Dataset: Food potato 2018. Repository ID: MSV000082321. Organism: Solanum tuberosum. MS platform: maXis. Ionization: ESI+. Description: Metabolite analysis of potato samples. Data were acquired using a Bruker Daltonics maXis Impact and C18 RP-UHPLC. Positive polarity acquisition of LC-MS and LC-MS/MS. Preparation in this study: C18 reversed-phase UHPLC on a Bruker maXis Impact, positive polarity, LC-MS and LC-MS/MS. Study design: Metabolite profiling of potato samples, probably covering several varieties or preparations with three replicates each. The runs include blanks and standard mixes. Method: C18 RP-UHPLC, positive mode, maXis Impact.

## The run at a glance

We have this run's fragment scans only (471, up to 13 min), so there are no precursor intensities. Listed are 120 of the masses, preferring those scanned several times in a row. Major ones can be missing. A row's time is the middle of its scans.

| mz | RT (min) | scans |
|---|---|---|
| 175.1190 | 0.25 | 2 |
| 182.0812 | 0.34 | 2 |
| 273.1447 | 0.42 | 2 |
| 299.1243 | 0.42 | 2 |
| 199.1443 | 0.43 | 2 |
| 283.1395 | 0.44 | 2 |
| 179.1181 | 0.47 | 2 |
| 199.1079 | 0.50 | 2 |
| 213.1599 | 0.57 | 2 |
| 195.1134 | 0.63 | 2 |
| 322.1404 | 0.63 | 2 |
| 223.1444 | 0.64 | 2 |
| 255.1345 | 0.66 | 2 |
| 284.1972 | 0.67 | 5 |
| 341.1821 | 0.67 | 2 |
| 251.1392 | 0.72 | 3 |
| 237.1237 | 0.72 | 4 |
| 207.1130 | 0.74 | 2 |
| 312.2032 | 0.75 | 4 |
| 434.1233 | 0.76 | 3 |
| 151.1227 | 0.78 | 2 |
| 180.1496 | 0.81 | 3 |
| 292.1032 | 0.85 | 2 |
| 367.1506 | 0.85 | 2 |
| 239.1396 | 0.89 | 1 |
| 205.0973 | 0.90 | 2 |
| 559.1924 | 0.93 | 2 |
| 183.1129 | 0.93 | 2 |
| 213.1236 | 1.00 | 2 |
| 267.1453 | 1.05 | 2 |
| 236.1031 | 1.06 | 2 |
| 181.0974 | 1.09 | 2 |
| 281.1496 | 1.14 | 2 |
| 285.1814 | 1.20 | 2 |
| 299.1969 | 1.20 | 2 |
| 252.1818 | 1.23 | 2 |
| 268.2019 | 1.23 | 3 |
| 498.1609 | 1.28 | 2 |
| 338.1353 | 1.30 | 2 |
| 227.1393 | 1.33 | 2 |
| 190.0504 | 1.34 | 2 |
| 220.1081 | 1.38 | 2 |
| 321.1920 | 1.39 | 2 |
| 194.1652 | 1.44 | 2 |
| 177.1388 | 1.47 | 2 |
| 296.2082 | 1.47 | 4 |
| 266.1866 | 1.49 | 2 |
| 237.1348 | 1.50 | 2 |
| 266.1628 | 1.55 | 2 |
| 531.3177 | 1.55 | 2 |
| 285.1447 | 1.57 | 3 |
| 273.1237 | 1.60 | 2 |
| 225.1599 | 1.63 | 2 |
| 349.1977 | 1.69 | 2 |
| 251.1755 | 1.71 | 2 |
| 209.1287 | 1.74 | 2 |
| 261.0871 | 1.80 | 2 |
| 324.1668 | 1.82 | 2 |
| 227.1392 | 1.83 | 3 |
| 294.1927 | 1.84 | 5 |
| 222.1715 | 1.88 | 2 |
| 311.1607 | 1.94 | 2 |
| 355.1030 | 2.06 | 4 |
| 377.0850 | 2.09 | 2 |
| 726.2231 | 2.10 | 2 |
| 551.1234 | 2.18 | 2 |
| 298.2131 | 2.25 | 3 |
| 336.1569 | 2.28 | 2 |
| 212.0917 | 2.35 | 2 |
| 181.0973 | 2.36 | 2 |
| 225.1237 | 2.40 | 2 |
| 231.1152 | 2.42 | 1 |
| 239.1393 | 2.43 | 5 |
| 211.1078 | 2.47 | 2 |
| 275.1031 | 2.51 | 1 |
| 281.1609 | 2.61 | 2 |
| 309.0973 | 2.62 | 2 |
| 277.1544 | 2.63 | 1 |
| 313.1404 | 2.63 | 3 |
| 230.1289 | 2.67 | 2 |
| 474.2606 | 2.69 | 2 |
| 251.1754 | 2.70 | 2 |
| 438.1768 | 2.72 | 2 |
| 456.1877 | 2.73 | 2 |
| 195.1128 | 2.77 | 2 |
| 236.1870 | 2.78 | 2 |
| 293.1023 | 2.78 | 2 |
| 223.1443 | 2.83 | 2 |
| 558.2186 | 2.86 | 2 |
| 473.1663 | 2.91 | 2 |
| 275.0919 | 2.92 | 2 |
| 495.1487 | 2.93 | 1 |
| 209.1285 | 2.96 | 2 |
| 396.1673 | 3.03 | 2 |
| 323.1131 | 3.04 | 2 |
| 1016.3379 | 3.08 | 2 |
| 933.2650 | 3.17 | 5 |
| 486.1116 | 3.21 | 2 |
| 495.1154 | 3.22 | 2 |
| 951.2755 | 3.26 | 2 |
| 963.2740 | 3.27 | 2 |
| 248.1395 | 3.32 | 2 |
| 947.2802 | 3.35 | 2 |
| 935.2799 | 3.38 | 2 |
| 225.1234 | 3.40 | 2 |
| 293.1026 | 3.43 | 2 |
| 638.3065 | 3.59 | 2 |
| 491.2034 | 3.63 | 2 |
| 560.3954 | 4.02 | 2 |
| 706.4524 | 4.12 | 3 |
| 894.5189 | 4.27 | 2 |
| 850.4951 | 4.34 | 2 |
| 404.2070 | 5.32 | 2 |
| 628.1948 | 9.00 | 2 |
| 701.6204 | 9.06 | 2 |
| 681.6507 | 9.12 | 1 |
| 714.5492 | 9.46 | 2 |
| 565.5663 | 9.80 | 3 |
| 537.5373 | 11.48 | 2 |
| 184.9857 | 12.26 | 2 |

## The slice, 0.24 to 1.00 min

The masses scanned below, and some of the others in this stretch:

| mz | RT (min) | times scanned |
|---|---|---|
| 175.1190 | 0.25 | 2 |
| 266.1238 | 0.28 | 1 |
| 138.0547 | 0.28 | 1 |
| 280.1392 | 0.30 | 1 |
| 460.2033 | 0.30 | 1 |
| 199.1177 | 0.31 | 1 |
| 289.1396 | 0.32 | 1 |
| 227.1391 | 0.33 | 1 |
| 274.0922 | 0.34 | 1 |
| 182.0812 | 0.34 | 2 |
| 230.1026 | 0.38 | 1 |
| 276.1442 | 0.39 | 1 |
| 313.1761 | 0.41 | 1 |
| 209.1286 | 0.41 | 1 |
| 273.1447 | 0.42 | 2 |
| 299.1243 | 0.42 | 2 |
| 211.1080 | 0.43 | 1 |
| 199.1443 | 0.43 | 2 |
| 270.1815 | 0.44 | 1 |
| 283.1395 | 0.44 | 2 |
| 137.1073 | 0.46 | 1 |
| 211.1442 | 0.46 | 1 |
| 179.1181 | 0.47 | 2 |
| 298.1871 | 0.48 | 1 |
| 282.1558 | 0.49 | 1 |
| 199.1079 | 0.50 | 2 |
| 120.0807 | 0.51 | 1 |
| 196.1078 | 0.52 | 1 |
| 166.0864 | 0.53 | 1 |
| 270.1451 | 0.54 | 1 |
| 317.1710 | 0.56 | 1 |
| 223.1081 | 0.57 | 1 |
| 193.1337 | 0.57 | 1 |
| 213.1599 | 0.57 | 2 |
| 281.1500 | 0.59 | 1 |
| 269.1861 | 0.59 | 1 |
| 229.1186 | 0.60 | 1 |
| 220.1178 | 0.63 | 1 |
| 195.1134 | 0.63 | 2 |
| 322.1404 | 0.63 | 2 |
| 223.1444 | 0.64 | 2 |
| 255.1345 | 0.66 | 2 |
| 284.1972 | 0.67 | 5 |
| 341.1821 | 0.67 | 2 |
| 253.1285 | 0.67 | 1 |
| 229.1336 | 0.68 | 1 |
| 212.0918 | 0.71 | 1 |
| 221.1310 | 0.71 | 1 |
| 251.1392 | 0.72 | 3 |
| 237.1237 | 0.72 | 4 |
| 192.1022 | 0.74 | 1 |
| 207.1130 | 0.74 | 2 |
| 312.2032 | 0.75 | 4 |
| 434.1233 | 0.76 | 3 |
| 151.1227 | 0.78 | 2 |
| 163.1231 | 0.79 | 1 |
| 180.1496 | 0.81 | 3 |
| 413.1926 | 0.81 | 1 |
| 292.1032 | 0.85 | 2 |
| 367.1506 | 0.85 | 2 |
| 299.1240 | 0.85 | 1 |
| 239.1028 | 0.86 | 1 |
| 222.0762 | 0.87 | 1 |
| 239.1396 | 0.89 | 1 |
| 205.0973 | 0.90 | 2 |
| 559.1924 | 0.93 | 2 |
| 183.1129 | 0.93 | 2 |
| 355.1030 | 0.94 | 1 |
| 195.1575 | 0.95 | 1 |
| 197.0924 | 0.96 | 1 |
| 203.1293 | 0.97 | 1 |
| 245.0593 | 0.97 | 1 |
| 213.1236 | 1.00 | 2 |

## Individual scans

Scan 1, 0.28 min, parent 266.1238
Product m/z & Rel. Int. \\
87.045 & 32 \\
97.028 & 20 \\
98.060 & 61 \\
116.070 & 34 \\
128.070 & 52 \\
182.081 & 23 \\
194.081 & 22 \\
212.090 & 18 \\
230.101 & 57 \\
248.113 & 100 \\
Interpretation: Likely formula C10H19NO7 ([M+H]+, ion C10H20NO7+).
Peaks: 248.113 C10H18NO6+ (loss of H2O) | 230.101 C10H16NO5+ (loss of 2 H2O) | 194.081 C10H12NO3+ | 182.081 C9H12NO3+ | 128.070 C6H10NO2+ (loss of C4H10O5) | 116.070 C5H10NO2+ (loss of C5H10O5) | 98.060 C5H8NO+ (loss of C5H12O6) | 97.028 C5H5O2+ | 87.045 C4H7O2+ (loss of C6H13NO5)
Ranked candidates for C10H19NO7 [M+H]+: 1-[(3-carboxypropyl)amino]-1-deoxy-fructofuranose, O=C(O)CCCNCC1(O)OC(CO)C(O)C1O 30% | O=C(O)CCCNCC1(O)OCC(O)C(O)C1O 9% | O=C(O)CCCNC1C(O)OC(CO)C(O)C1O 6% | O=C(O)CCCNCC(=O)C(O)C(O)C(O)CO 4% | O=C(O)CCCNCC1OC(O)(CO)C(O)C1O 3% | not listed 48%

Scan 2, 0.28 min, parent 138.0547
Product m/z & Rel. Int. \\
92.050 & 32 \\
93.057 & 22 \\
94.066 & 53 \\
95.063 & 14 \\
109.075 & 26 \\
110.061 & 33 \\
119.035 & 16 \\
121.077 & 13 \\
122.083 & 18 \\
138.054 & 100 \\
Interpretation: Ion formula C7H8NO2+; adduct and structure open.
Peaks: 138.054 C7H8NO2+ (precursor) | 110.061 C6H8NO+ (loss of CO) | 94.066 C6H8N+ (loss of CO2) | 93.057 C6H7N+• | 92.050 C6H6N+ (loss of CH2O2)

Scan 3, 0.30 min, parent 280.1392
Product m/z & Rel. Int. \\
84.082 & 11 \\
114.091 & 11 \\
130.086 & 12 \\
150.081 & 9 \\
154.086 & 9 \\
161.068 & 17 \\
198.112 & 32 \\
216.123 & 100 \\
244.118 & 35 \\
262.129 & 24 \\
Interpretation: Level 3: related to the [M+H]+ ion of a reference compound, CC(C)(C)C(N)C(=O)OCC(=O)C(O)C(O)C(O)CO, with -CH2 (-14.0157 Da). Formula C11H21NO7, [M+H]+. The scaffold is a hypothesis.
Peaks: 262.129 C11H20NO6+ (loss of H2O) | 244.118 C11H18NO5+ (loss of 2 H2O) | 216.123 C10H18NO4+ (loss of CH2O2 + H2O) | 198.112 C10H16NO3+ | 154.086 C8H12NO2+ | 130.086 C6H12NO2+ (loss of C5H10O5) | 114.091 C6H12NO+ (loss of C5H10O6) | 84.082 C5H10N+ (loss of C6H12O7)

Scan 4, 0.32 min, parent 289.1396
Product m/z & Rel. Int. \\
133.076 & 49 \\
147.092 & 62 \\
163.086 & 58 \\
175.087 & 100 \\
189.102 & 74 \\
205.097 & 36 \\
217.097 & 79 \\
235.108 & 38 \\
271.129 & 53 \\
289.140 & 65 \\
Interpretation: Likely formula C12H20N2O6 ([M+H]+, ion C12H21N2O6+). Class: Diazines.
Peaks: 289.140 C12H21N2O6+ (precursor) | 271.129 C12H19N2O5+ (loss of H2O) | 235.108 C12H15N2O3+ (loss of 3 H2O) | 217.097 C12H13N2O2+ | 205.097 C11H13N2O2+ | 189.102 C11H13N2O+ | 175.087 C10H11N2O+ | 163.086 C9H11N2O+ | 147.092 C9H11N2+ | 133.076 C8H9N2+
Ranked candidates for C12H20N2O6 [M+H]+: 4-[6-(2,3,4-trihydroxybutyl)pyrazin-2-yl]butane-1,2,3-triol, OCC(O)C(O)Cc1cncc(CC(O)C(O)CO)n1 9% | 4-[5-(2,3,4-trihydroxybutyl)pyrazin-2-yl]butane-1,2,3-triol, OCC(O)C(O)Cc1cnc(CC(O)C(O)CO)cn1 (in silico) 6% | not listed 85%

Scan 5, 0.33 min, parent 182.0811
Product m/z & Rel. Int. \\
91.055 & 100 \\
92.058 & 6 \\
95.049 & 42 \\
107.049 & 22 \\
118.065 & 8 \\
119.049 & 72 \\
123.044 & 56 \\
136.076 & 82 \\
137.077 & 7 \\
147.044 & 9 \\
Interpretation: Neutral formula C9H11NO3 ([M+H]+); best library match Tyrosine, SMILES C(N)(Cc1ccc(O)cc1)C(=O)O. Class: Carboxylic acids and derivatives.
Peaks: 147.044 C9H7O2+ (loss of H2O + NH3) | 136.076 C8H10NO+ tyrosine immonium | 123.044 C7H7O2+ (loss of C2H5NO) | 119.049 C8H7O+ (loss of CH5NO2) | 118.065 C8H8N+ (loss of CH2O2 + H2O) | 107.049 C7H7O+ hydroxybenzyl | 95.049 C6H7O+ (loss of C3H5NO2) | 91.055 C7H7+ benzyl/tropylium

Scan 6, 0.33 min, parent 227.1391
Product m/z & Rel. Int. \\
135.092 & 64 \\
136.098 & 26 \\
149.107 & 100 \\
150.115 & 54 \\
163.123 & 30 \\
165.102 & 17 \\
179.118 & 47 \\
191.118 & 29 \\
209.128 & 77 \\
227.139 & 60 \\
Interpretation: Likely formula C11H18N2O3 ([M+H]+, ion C11H19N2O3+).
Peaks: 227.139 C11H19N2O3+ (precursor) | 209.128 C11H17N2O2+ (loss of H2O) | 191.118 C11H15N2O+ (loss of 2 H2O) | 179.118 C10H15N2O+ (loss of CH4O2) | 165.102 C9H13N2O+ (loss of C2H6O2) | 163.123 C10H15N2+ (loss of CH2O2 + H2O) | 150.115 C9H14N2+• | 149.107 C9H13N2+ (loss of C2H6O3) | 135.092 C8H11N2+ (loss of C3H8O3)

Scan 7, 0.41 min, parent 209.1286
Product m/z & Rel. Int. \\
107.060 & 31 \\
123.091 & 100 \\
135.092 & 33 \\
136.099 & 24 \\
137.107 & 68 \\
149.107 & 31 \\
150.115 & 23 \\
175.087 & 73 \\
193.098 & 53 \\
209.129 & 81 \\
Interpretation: Ion formula C11H17N2O2+; adduct and structure open.
Peaks: 209.129 C11H17N2O2+ (precursor) | 193.098 C10H13N2O2+ (loss of CH4) | 175.087 C10H11N2O+ | 150.115 C9H14N2+• | 149.107 C9H13N2+ (loss of C2H4O2) | 137.107 C8H13N2+ (loss of C3H4O2) | 136.099 C8H12N2+• | 135.092 C8H11N2+ (loss of C3H6O2) | 123.091 C7H11N2+ (loss of C4H6O2) | 107.060 C6H7N2+ (loss of C5H10O2)

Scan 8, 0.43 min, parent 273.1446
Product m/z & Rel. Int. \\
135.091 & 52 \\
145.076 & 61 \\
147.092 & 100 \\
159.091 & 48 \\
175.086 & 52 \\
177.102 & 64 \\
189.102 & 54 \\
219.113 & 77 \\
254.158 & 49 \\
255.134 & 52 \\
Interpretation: Likely formula C12H20N2O5 ([M+H]+, ion C12H21N2O5+). Class: Diazines.
Peaks: 255.134 C12H19N2O4+ (loss of H2O) | 219.113 C12H15N2O2+ (loss of 3 H2O) | 189.102 C11H13N2O+ | 177.102 C10H13N2O+ | 175.086 C10H11N2O+ | 159.091 C10H11N2+ | 147.092 C9H11N2+ | 145.076 C9H9N2+ | 135.091 C8H11N2+ (loss of C4H10O5)
Ranked candidates for C12H20N2O5 [M+H]+: 4-[5-(3,4-dihydroxybutyl)pyrazin-2-yl]butane-1,2,3-triol, OCC(O)CCc1cnc(CC(O)C(O)CO)cn1 18% | not listed 82%

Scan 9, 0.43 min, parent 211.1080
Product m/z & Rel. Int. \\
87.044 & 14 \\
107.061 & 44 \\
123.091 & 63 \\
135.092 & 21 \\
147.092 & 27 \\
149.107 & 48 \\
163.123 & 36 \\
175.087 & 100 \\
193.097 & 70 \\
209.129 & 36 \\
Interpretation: Tentative composition C10H15N2O3+.
Peaks: 193.097 C10H13N2O2+ (loss of H2O) | 175.087 C10H11N2O+ (loss of 2 H2O) | 149.107 C9H13N2+ (loss of CH2O3) | 147.092 C9H11N2+ (loss of CH2O2 + H2O) | 135.092 C8H11N2+ (loss of C2H4O3) | 123.091 C7H11N2+ (loss of C3H4O3) | 107.061 C6H7N2+ (loss of C4H8O3) | 87.044 C4H7O2+ (loss of C6H8N2O)

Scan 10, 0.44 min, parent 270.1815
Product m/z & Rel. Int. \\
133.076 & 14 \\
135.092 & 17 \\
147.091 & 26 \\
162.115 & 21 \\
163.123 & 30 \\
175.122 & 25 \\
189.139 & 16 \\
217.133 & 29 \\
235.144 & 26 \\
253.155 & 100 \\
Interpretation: Tentative composition C13H24N3O3+.
Peaks: 253.155 C13H21N2O3+ (loss of NH3) | 235.144 C13H19N2O2+ (loss of H2O + NH3) | 217.133 C13H17N2O+ (loss of 2 H2O + NH3) | 189.139 C12H17N2+ | 175.122 C11H15N2+ | 163.123 C10H15N2+ (loss of C3H9NO3) | 162.115 C10H14N2+• | 147.091 C9H11N2+ | 135.092 C8H11N2+ (loss of C5H13NO3) | 133.076 C8H9N2+

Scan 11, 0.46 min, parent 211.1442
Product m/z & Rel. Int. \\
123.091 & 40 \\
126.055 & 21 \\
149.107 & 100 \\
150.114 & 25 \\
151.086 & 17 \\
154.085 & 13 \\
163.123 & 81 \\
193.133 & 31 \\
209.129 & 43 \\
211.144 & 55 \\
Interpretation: Ion formula C11H19N2O2+; adduct and structure open.
Peaks: 211.144 C11H19N2O2+ (precursor) | 193.133 C11H17N2O+ (loss of H2O) | 163.123 C10H15N2+ (loss of CH4O2) | 154.085 C8H12NO2+ (loss of C3H7N) | 151.086 C8H11N2O+ (loss of C3H8O) | 149.107 C9H13N2+ (loss of C2H6O2) | 126.055 C6H8NO2+ (loss of C5H11N) | 123.091 C7H11N2+ (loss of C4H8O2)

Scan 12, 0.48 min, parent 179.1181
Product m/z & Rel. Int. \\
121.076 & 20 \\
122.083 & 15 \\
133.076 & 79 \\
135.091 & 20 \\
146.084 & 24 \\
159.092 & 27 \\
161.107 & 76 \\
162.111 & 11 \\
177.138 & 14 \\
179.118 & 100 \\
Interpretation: Ion formula C10H15N2O+; adduct and structure open.
Peaks: 179.118 C10H15N2O+ (precursor) | 161.107 C10H13N2+ (loss of H2O) | 146.084 C9H10N2+• | 135.091 C8H11N2+ (loss of C2H4O) | 133.076 C8H9N2+ (loss of C2H6O) | 121.076 C7H9N2+ (loss of C3H6O)

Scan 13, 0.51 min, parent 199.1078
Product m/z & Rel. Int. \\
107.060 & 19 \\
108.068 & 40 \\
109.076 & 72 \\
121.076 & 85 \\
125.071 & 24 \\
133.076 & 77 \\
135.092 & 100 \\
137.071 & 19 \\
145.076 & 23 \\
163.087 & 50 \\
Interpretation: Ion formula C9H15N2O3+; adduct and structure open. Class: Diazines.
Peaks: 163.087 C9H11N2O+ (loss of 2 H2O) | 145.076 C9H9N2+ (loss of 3 H2O) | 137.071 C7H9N2O+ (loss of C2H6O2) | 135.092 C8H11N2+ (loss of CH2O2 + H2O) | 133.076 C8H9N2+ | 125.071 C6H9N2O+ (loss of C3H6O2) | 121.076 C7H9N2+ (loss of C2H6O3) | 109.076 C6H9N2+ (loss of C3H6O3) | 108.068 C6H8N2+• | 107.060 C6H7N2+ (loss of C3H8O3)

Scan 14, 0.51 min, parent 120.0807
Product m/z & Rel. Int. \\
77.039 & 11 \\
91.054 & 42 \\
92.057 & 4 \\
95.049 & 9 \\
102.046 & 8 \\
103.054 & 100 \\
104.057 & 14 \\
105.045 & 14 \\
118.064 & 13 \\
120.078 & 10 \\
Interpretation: Ion formula C8H10N+; adduct and structure open.
Peaks: 103.054 C8H7+ (loss of NH3) | 91.054 C7H7+ (loss of CH3N) | 77.039 C6H5+ (loss of C2H5N)

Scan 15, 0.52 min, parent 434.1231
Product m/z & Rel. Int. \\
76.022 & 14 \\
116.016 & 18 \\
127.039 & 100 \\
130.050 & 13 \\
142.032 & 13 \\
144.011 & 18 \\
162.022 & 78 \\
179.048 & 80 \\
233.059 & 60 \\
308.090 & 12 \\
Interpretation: Likely formula C16H23N3O9S ([M+H]+, ion C16H24N3O9S+). Class: Carboxylic acids and derivatives.
Peaks: 308.090 C10H18N3O6S+ (loss of C6H6O3) | 162.022 C5H8NO3S+ | 144.011 C5H6NO2S+ | 142.032 C6H8NOS+ | 130.050 C5H8NO3+ | 127.039 C6H7O3+ | 116.016 C4H6NOS+ | 76.022 C2H6NS+

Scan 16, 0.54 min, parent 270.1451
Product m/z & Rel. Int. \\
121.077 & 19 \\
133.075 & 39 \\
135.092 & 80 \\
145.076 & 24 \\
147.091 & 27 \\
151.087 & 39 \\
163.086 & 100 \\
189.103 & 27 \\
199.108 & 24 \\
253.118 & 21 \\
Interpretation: Likely formula C12H19N3O4 ([M+H]+, ion C12H20N3O4+).
Peaks: 253.118 C12H17N2O4+ (loss of NH3) | 199.108 C9H15N2O3+ (loss of C3H5NO) | 189.103 C11H13N2O+ | 163.086 C9H11N2O+ (loss of C3H9NO3) | 151.087 C8H11N2O+ (loss of C4H9NO3) | 147.091 C9H11N2+ (loss of C3H9NO4) | 145.076 C9H9N2+ | 135.092 C8H11N2+ (loss of C4H9NO4) | 133.075 C8H9N2+ (loss of C4H11NO4)

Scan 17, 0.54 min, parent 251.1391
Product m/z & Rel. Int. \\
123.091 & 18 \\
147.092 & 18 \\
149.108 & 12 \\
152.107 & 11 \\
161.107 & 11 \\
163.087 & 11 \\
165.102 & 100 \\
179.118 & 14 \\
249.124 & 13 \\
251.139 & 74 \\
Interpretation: Ion formula C13H19N2O3+; adduct and structure open.
Peaks: 251.139 C13H19N2O3+ (precursor) | 179.118 C10H15N2O+ (loss of C3H4O2) | 165.102 C9H13N2O+ (loss of C4H6O2) | 163.087 C9H11N2O+ (loss of C4H8O2) | 161.107 C10H13N2+ (loss of C3H6O3) | 152.107 C9H14NO+ (loss of C4H5NO2) | 149.108 C9H13N2+ (loss of C4H6O3) | 147.092 C9H11N2+ (loss of C4H8O3) | 123.091 C7H11N2+ (loss of C6H8O3)

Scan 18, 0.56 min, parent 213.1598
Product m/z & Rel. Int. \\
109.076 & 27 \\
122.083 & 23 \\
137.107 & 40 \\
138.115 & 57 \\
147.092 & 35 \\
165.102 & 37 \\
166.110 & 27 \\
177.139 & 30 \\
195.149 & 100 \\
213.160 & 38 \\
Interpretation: Ion formula C11H21N2O2+; adduct and structure open. Class: Azoles.
Peaks: 213.160 C11H21N2O2+ (precursor) | 195.149 C11H19N2O+ (loss of H2O) | 177.139 C11H17N2+ (loss of 2 H2O) | 166.110 C9H14N2O+• | 165.102 C9H13N2O+ | 147.092 C9H11N2+ | 137.107 C8H13N2+ (loss of C3H8O2) | 122.083 C7H10N2+• | 109.076 C6H9N2+ (loss of C5H12O2)

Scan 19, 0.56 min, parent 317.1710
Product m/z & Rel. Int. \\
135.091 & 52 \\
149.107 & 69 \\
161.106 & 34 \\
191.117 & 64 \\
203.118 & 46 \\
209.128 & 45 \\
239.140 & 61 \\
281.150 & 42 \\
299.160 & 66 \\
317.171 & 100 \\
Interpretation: Likely formula C14H24N2O6 ([M+H]+, ion C14H25N2O6+). Class: Diazines.
Peaks: 317.171 C14H25N2O6+ (precursor) | 299.160 C14H23N2O5+ (loss of H2O) | 281.150 C14H21N2O4+ (loss of 2 H2O) | 239.140 C12H19N2O3+ (loss of C2H6O3) | 209.128 C11H17N2O2+ (loss of C3H8O4) | 203.118 C12H15N2O+ | 191.117 C11H15N2O+ | 149.107 C9H13N2+ (loss of C5H12O6) | 135.091 C8H11N2+ (loss of C6H14O6)
Ranked candidates for C14H24N2O6 [M+H]+: CC(c1cnc(C(C)C(O)C(O)CO)cn1)C(O)C(O)CO 18% | not listed 82%

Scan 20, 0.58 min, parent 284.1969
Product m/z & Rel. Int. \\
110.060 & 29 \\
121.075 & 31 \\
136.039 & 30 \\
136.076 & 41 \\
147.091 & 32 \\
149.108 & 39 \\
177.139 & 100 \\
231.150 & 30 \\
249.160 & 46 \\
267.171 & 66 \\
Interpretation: Tentative composition C14H26N3O3+.
Peaks: 267.171 C14H23N2O3+ (loss of NH3) | 249.160 C14H21N2O2+ (loss of H2O + NH3) | 231.150 C14H19N2O+ (loss of 2 H2O + NH3) | 177.139 C11H17N2+ (loss of C3H9NO3) | 149.108 C9H13N2+ (loss of C5H13NO3) | 147.091 C9H11N2+ | 136.076 C8H10NO+ (loss of C6H16N2O2) | 136.039 C7H6NO2+ | 110.060 C6H8NO+ (loss of C8H18N2O2)

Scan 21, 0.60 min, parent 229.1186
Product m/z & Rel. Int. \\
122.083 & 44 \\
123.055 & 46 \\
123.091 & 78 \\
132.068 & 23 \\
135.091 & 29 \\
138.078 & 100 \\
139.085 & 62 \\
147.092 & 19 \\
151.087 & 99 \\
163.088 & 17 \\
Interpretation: Likely formula C10H16N2O4 ([M+H]+, ion C10H17N2O4+). Class: Diazines.
Peaks: 163.088 C9H11N2O+ | 151.087 C8H11N2O+ (loss of C2H6O3) | 147.092 C9H11N2+ | 138.078 C7H10N2O+• | 135.091 C8H11N2+ (loss of C2H6O4) | 132.068 C8H8N2+• | 123.091 C7H11N2+ (loss of C3H6O4) | 123.055 C6H7N2O+ (loss of C4H10O3)
Ranked candidates for C10H16N2O4 [M+H]+: 1-(5-ethylpyrazin-2-yl)butane-1,2,3,4-tetrol, CCc1cnc(C(O)C(O)C(O)CO)cn1 18% | 1-(6-ethylpyrazin-2-yl)butane-1,2,3,4-tetrol, CCc1cncc(C(O)C(O)C(O)CO)n1 14% | 1-(5,6-dimethylpyrazin-2-yl)butane-1,2,3,4-tetrol, Cc1ncc(C(O)C(O)C(O)CO)nc1C 4% | not listed 64%

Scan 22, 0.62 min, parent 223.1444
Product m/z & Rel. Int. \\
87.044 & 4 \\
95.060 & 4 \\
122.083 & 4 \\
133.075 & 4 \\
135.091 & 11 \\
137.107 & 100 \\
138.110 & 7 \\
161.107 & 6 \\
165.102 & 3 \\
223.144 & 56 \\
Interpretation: Ion formula C12H19N2O2+; adduct and structure open. Possibly formed in the source.
Peaks: 223.144 C12H19N2O2+ (precursor) | 161.107 C10H13N2+ (loss of C2H6O2) | 137.107 C8H13N2+ (loss of C4H6O2) | 135.091 C8H11N2+ (loss of C4H8O2)

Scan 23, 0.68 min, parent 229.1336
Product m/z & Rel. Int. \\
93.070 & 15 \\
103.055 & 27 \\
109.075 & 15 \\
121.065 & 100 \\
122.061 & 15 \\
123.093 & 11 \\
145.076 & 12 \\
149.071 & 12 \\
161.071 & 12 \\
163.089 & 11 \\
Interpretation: Likely formula C14H16N2O ([M+H]+, ion C14H17N2O+).
Peaks: 161.071 C9H9N2O+ (loss of C5H8) | 149.071 C8H9N2O+ (loss of C6H8) | 145.076 C9H9N2+ (loss of C5H8O) | 123.093 C7H11N2+ (loss of C7H6O) | 121.065 C8H9O+ (loss of C6H8N2) | 109.075 C6H9N2+ (loss of C8H8O) | 93.070 C7H9+ (loss of C7H8N2O)

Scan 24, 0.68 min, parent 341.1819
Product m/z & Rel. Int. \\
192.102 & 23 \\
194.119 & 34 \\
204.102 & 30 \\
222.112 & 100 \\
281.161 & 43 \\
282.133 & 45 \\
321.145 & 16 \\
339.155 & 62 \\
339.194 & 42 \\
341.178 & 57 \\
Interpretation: Neutral losses: C2H4O2 to 281.161.

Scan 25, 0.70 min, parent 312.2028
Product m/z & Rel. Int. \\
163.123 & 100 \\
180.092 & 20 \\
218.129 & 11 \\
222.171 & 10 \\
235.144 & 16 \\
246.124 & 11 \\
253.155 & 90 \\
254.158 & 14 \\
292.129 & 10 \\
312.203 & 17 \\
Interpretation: Small ions: 163.123 C10H15N2+. Formula candidates: C14H26N5O3+ 0.34.

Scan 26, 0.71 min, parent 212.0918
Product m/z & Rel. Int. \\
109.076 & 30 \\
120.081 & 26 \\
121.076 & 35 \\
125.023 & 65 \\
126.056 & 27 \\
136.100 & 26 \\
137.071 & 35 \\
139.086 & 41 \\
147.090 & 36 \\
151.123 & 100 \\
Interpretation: Tentative composition C10H14NO4+. This ion alone may not settle the call. Much of the strong signal is not assigned to this ion.

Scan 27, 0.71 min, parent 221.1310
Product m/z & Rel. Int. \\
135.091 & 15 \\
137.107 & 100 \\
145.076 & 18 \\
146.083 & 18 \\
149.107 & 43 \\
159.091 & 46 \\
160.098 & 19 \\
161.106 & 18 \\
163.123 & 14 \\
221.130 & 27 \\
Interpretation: No annotation.

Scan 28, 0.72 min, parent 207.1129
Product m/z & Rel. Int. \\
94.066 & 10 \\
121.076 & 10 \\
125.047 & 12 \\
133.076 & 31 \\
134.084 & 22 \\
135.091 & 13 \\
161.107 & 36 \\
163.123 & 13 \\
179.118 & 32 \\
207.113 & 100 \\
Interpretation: Likely formula C11H14N2O2 ([M+H]+, ion C11H15N2O2+).
Peaks: 207.113 C11H15N2O2+ (precursor) | 179.118 C10H15N2O+ (loss of CO) | 163.123 C10H15N2+ (loss of CO2) | 161.107 C10H13N2+ (loss of CH2O2) | 135.091 C8H11N2+ (loss of C3H4O2) | 134.084 C8H10N2+• | 133.076 C8H9N2+ (loss of C3H6O2) | 125.047 C6H7NO2+• | 121.076 C7H9N2+ (loss of C4H6O2) | 94.066 C6H8N+ (loss of C5H7NO2)

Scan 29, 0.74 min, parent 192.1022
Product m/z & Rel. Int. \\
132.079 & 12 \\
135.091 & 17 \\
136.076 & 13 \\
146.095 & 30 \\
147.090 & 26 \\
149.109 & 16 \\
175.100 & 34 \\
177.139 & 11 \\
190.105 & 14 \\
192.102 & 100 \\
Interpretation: Ion formula C11H14NO2+; adduct and structure open.

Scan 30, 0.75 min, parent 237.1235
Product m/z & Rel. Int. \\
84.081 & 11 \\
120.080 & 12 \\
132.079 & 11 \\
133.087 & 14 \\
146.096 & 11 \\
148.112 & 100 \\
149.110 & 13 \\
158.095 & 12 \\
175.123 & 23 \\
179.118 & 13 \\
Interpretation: Likely formula C12H16N2O3 ([M+H]+, ion C12H17N2O3+).
Peaks: 179.118 C10H15N2O+ (loss of C2H2O2) | 175.123 C11H15N2+ (loss of CH2O3) | 148.112 C10H14N+ (loss of C2H3NO3) | 146.096 C10H12N+ (loss of C2H5NO3) | 120.080 C8H10N+ (loss of C4H7NO3) | 84.081 C5H10N+ (loss of C7H7NO3)

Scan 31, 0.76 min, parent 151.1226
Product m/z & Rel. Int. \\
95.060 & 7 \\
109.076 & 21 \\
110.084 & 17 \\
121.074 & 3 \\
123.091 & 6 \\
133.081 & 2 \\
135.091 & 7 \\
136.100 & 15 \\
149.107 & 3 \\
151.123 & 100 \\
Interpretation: Ion formula C9H15N2+; adduct and structure open.
Peaks: 151.123 C9H15N2+ (precursor) | 136.100 C8H12N2+• | 135.091 C8H11N2+ (loss of CH4) | 123.091 C7H11N2+ (loss of C2H4) | 109.076 C6H9N2+ (loss of C3H6) | 95.060 C5H7N2+ (loss of C4H8)

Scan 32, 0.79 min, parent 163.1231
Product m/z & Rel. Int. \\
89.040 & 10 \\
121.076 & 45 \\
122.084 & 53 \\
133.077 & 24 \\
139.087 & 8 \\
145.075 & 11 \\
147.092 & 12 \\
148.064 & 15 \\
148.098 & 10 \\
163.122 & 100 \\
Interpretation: Likely formula C10H14N2 ([M+H]+, ion C10H15N2+). This scan alone may not settle the call.
Peaks: 163.122 C10H15N2+ (precursor) | 147.092 C9H11N2+ (loss of CH4) | 133.077 C8H9N2+ (loss of C2H6) | 122.084 C7H10N2+• | 121.076 C7H9N2+ (loss of C3H6) | 89.040 C7H5+ (loss of C3H10N2)

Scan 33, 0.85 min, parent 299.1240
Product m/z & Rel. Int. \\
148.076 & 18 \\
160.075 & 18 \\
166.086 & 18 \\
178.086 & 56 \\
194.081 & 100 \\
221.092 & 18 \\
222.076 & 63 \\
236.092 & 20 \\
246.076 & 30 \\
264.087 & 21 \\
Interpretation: Tentative composition C13H19N2O6+.
Peaks: 264.087 C13H14NO5+ (loss of H2O + NH3) | 246.076 C13H12NO4+ (loss of 2 H2O + NH3) | 236.092 C12H14NO4+ (loss of CH5NO2) | 222.076 C11H12NO4+ (loss of C2H7NO2) | 221.092 C11H13N2O3+ (loss of C2H6O3) | 194.081 C10H12NO3+ (loss of C3H7NO3) | 178.086 C10H12NO2+ (loss of C3H7NO4) | 166.086 C9H12NO2+ (loss of C4H7NO4) | 160.075 C10H10NO+ (loss of C3H9NO5) | 148.076 C9H10NO+ (loss of C4H9NO5)

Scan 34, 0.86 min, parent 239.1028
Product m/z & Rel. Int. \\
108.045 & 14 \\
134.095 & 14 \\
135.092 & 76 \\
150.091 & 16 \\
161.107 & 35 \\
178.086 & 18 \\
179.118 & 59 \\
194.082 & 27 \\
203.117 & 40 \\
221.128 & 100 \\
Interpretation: Likely formula C11H14N2O4 ([M+H]+, ion C11H15N2O4+).
Peaks: 194.082 C10H12NO3+ (loss of CH3NO) | 178.086 C10H12NO2+ (loss of CH3NO2) | 161.107 C10H13N2+ (loss of CH2O4) | 150.091 C9H12NO+ (loss of C2H3NO3) | 135.092 C8H11N2+ (loss of C3H4O4) | 108.045 C6H6NO+ (loss of C5H9NO3)

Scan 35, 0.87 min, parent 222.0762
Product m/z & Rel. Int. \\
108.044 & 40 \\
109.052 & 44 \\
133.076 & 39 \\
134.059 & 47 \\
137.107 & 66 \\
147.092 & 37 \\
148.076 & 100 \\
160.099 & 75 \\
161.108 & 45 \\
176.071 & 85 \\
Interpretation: Ion formula C11H12NO4+; adduct and structure open. This scan alone may not settle the call.

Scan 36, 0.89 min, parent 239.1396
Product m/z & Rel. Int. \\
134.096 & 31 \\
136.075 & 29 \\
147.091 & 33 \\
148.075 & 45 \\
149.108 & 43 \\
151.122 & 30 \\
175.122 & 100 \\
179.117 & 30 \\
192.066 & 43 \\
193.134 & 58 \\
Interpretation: Tentative composition C12H19N2O3+.
Peaks: 193.134 C11H17N2O+ (loss of CH2O2) | 175.122 C11H15N2+ (loss of CH2O2 + H2O) | 151.122 C9H15N2+ (loss of C3H4O3) | 149.108 C9H13N2+ (loss of C3H6O3) | 148.075 C9H10NO+ (loss of C3H9NO2) | 147.091 C9H11N2+ (loss of C3H8O3) | 136.075 C8H10NO+ (loss of C4H9NO2) | 134.096 C9H12N+ (loss of C3H7NO3)

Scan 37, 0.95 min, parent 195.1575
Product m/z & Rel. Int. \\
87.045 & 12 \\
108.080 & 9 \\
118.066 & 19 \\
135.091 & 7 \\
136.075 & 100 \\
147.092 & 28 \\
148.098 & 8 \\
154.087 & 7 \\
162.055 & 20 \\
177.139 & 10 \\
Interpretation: Not annotated.

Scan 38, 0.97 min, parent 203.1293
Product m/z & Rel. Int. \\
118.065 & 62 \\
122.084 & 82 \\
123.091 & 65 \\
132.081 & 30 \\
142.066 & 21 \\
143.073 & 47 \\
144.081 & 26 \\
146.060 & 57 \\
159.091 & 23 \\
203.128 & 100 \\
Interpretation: Likely formula C11H14N4 ([M+H]+, ion C11H15N4+).
Peaks: 203.128 C11H15N4+ (precursor) | 159.091 C10H11N2+ (loss of CH4N2) | 144.081 C10H10N+ (loss of CH5N3) | 143.073 C10H9N+• | 142.066 C10H8N+ (loss of CH7N3) | 132.081 C9H10N+ (loss of C2H5N3) | 123.091 C7H11N2+ (loss of C4H4N2) | 122.084 C7H10N2+• | 118.065 C8H8N+ (loss of C3H7N3)

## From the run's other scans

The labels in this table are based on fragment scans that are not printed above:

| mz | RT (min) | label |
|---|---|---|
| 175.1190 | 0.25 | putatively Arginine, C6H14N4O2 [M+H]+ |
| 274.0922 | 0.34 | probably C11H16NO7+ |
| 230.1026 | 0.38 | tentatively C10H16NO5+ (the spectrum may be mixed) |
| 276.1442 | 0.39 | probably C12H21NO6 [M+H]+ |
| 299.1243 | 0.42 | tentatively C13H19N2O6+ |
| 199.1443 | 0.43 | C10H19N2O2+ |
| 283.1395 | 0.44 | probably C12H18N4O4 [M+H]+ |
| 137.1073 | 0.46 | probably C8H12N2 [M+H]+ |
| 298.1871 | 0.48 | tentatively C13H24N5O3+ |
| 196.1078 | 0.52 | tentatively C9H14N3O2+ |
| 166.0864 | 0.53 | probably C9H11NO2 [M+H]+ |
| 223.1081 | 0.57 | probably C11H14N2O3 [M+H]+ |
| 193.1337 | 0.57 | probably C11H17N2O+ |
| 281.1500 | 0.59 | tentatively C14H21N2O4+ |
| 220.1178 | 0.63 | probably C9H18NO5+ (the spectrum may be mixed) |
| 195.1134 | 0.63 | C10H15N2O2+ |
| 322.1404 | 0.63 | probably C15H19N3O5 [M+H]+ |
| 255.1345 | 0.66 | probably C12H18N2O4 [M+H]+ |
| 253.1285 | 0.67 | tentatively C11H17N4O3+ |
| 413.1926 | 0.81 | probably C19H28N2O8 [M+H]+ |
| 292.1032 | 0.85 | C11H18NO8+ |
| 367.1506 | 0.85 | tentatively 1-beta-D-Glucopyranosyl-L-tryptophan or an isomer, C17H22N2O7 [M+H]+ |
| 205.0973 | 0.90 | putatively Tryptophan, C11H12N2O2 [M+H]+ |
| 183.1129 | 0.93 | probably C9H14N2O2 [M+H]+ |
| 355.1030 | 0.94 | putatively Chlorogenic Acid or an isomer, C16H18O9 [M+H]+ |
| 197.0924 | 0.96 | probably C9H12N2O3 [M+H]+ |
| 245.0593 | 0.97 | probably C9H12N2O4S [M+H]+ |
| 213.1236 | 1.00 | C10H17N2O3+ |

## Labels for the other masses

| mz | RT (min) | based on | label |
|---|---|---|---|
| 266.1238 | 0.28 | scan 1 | probably C10H19NO7 [M+H]+ |
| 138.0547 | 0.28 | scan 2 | C7H8NO2+ |
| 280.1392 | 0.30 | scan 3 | probably C11H21NO7 [M+H]+ |
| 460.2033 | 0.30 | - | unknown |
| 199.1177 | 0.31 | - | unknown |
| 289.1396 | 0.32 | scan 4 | probably C12H20N2O6 [M+H]+ |
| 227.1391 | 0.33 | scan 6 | probably C11H18N2O3 [M+H]+ |
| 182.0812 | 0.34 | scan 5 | putatively Tyrosine, C9H11NO3 [M+H]+ |
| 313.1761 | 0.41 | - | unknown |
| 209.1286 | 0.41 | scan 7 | C11H17N2O2+ |
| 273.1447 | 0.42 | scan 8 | probably C12H20N2O5 [M+H]+ |
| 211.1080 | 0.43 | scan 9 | tentatively C10H15N2O3+ |
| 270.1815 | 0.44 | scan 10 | tentatively C13H24N3O3+ |
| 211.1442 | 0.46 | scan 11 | C11H19N2O2+ |
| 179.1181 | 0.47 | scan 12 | C10H15N2O+ |
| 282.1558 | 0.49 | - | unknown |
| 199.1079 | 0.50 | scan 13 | C9H15N2O3+ |
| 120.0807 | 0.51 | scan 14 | C8H10N+ |
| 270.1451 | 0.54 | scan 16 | probably C12H19N3O4 [M+H]+ |
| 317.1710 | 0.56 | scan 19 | probably C14H24N2O6 [M+H]+ |
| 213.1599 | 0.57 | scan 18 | C11H21N2O2+ |
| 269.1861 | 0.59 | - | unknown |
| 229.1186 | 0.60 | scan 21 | probably C10H16N2O4 [M+H]+ |
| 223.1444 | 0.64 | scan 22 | C12H19N2O2+ |
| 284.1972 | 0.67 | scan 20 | tentatively C14H26N3O3+ |
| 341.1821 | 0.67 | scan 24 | unknown |
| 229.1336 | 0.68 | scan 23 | probably C14H16N2O [M+H]+ |
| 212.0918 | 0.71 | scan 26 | tentatively C10H14NO4+ (the spectrum may be mixed) |
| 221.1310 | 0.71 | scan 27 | unknown |
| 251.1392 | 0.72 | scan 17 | C13H19N2O3+ |
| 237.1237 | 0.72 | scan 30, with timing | probably [M+H-H2O]+ of the molecule that gives 255.1345 (C12H18N2O4) |
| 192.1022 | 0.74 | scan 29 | probably C11H14NO2+ |
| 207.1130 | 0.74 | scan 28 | probably C11H14N2O2 [M+H]+ |
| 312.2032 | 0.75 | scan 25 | unknown |
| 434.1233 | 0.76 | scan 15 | probably C16H23N3O9S [M+H]+ |
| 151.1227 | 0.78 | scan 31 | C9H15N2+ |
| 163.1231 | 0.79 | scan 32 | probably C10H14N2 [M+H]+ |
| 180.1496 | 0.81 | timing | probably [M+NH4]+ of the molecule that gives 163.1231 (C10H14N2) |
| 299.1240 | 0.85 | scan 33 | tentatively C13H19N2O6+ |
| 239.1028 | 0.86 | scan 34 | probably C11H14N2O4 [M+H]+ |
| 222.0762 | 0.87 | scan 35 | probably C11H12NO4+ |
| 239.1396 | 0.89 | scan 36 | tentatively C12H19N2O3+ |
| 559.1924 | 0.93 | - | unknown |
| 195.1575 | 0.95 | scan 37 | unknown |
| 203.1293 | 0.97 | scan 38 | probably C11H14N4 [M+H]+ |

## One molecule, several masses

- At 0.66 min, 2 masses probably come from one molecule, C12H18N2O4: 255.1345 [M+H]+ and 237.1237 [M+H-H2O]+.
- At 0.79 min, 2 masses probably come from one molecule, C10H14N2: 163.1231 [M+H]+ and 180.1496 [M+NH4]+.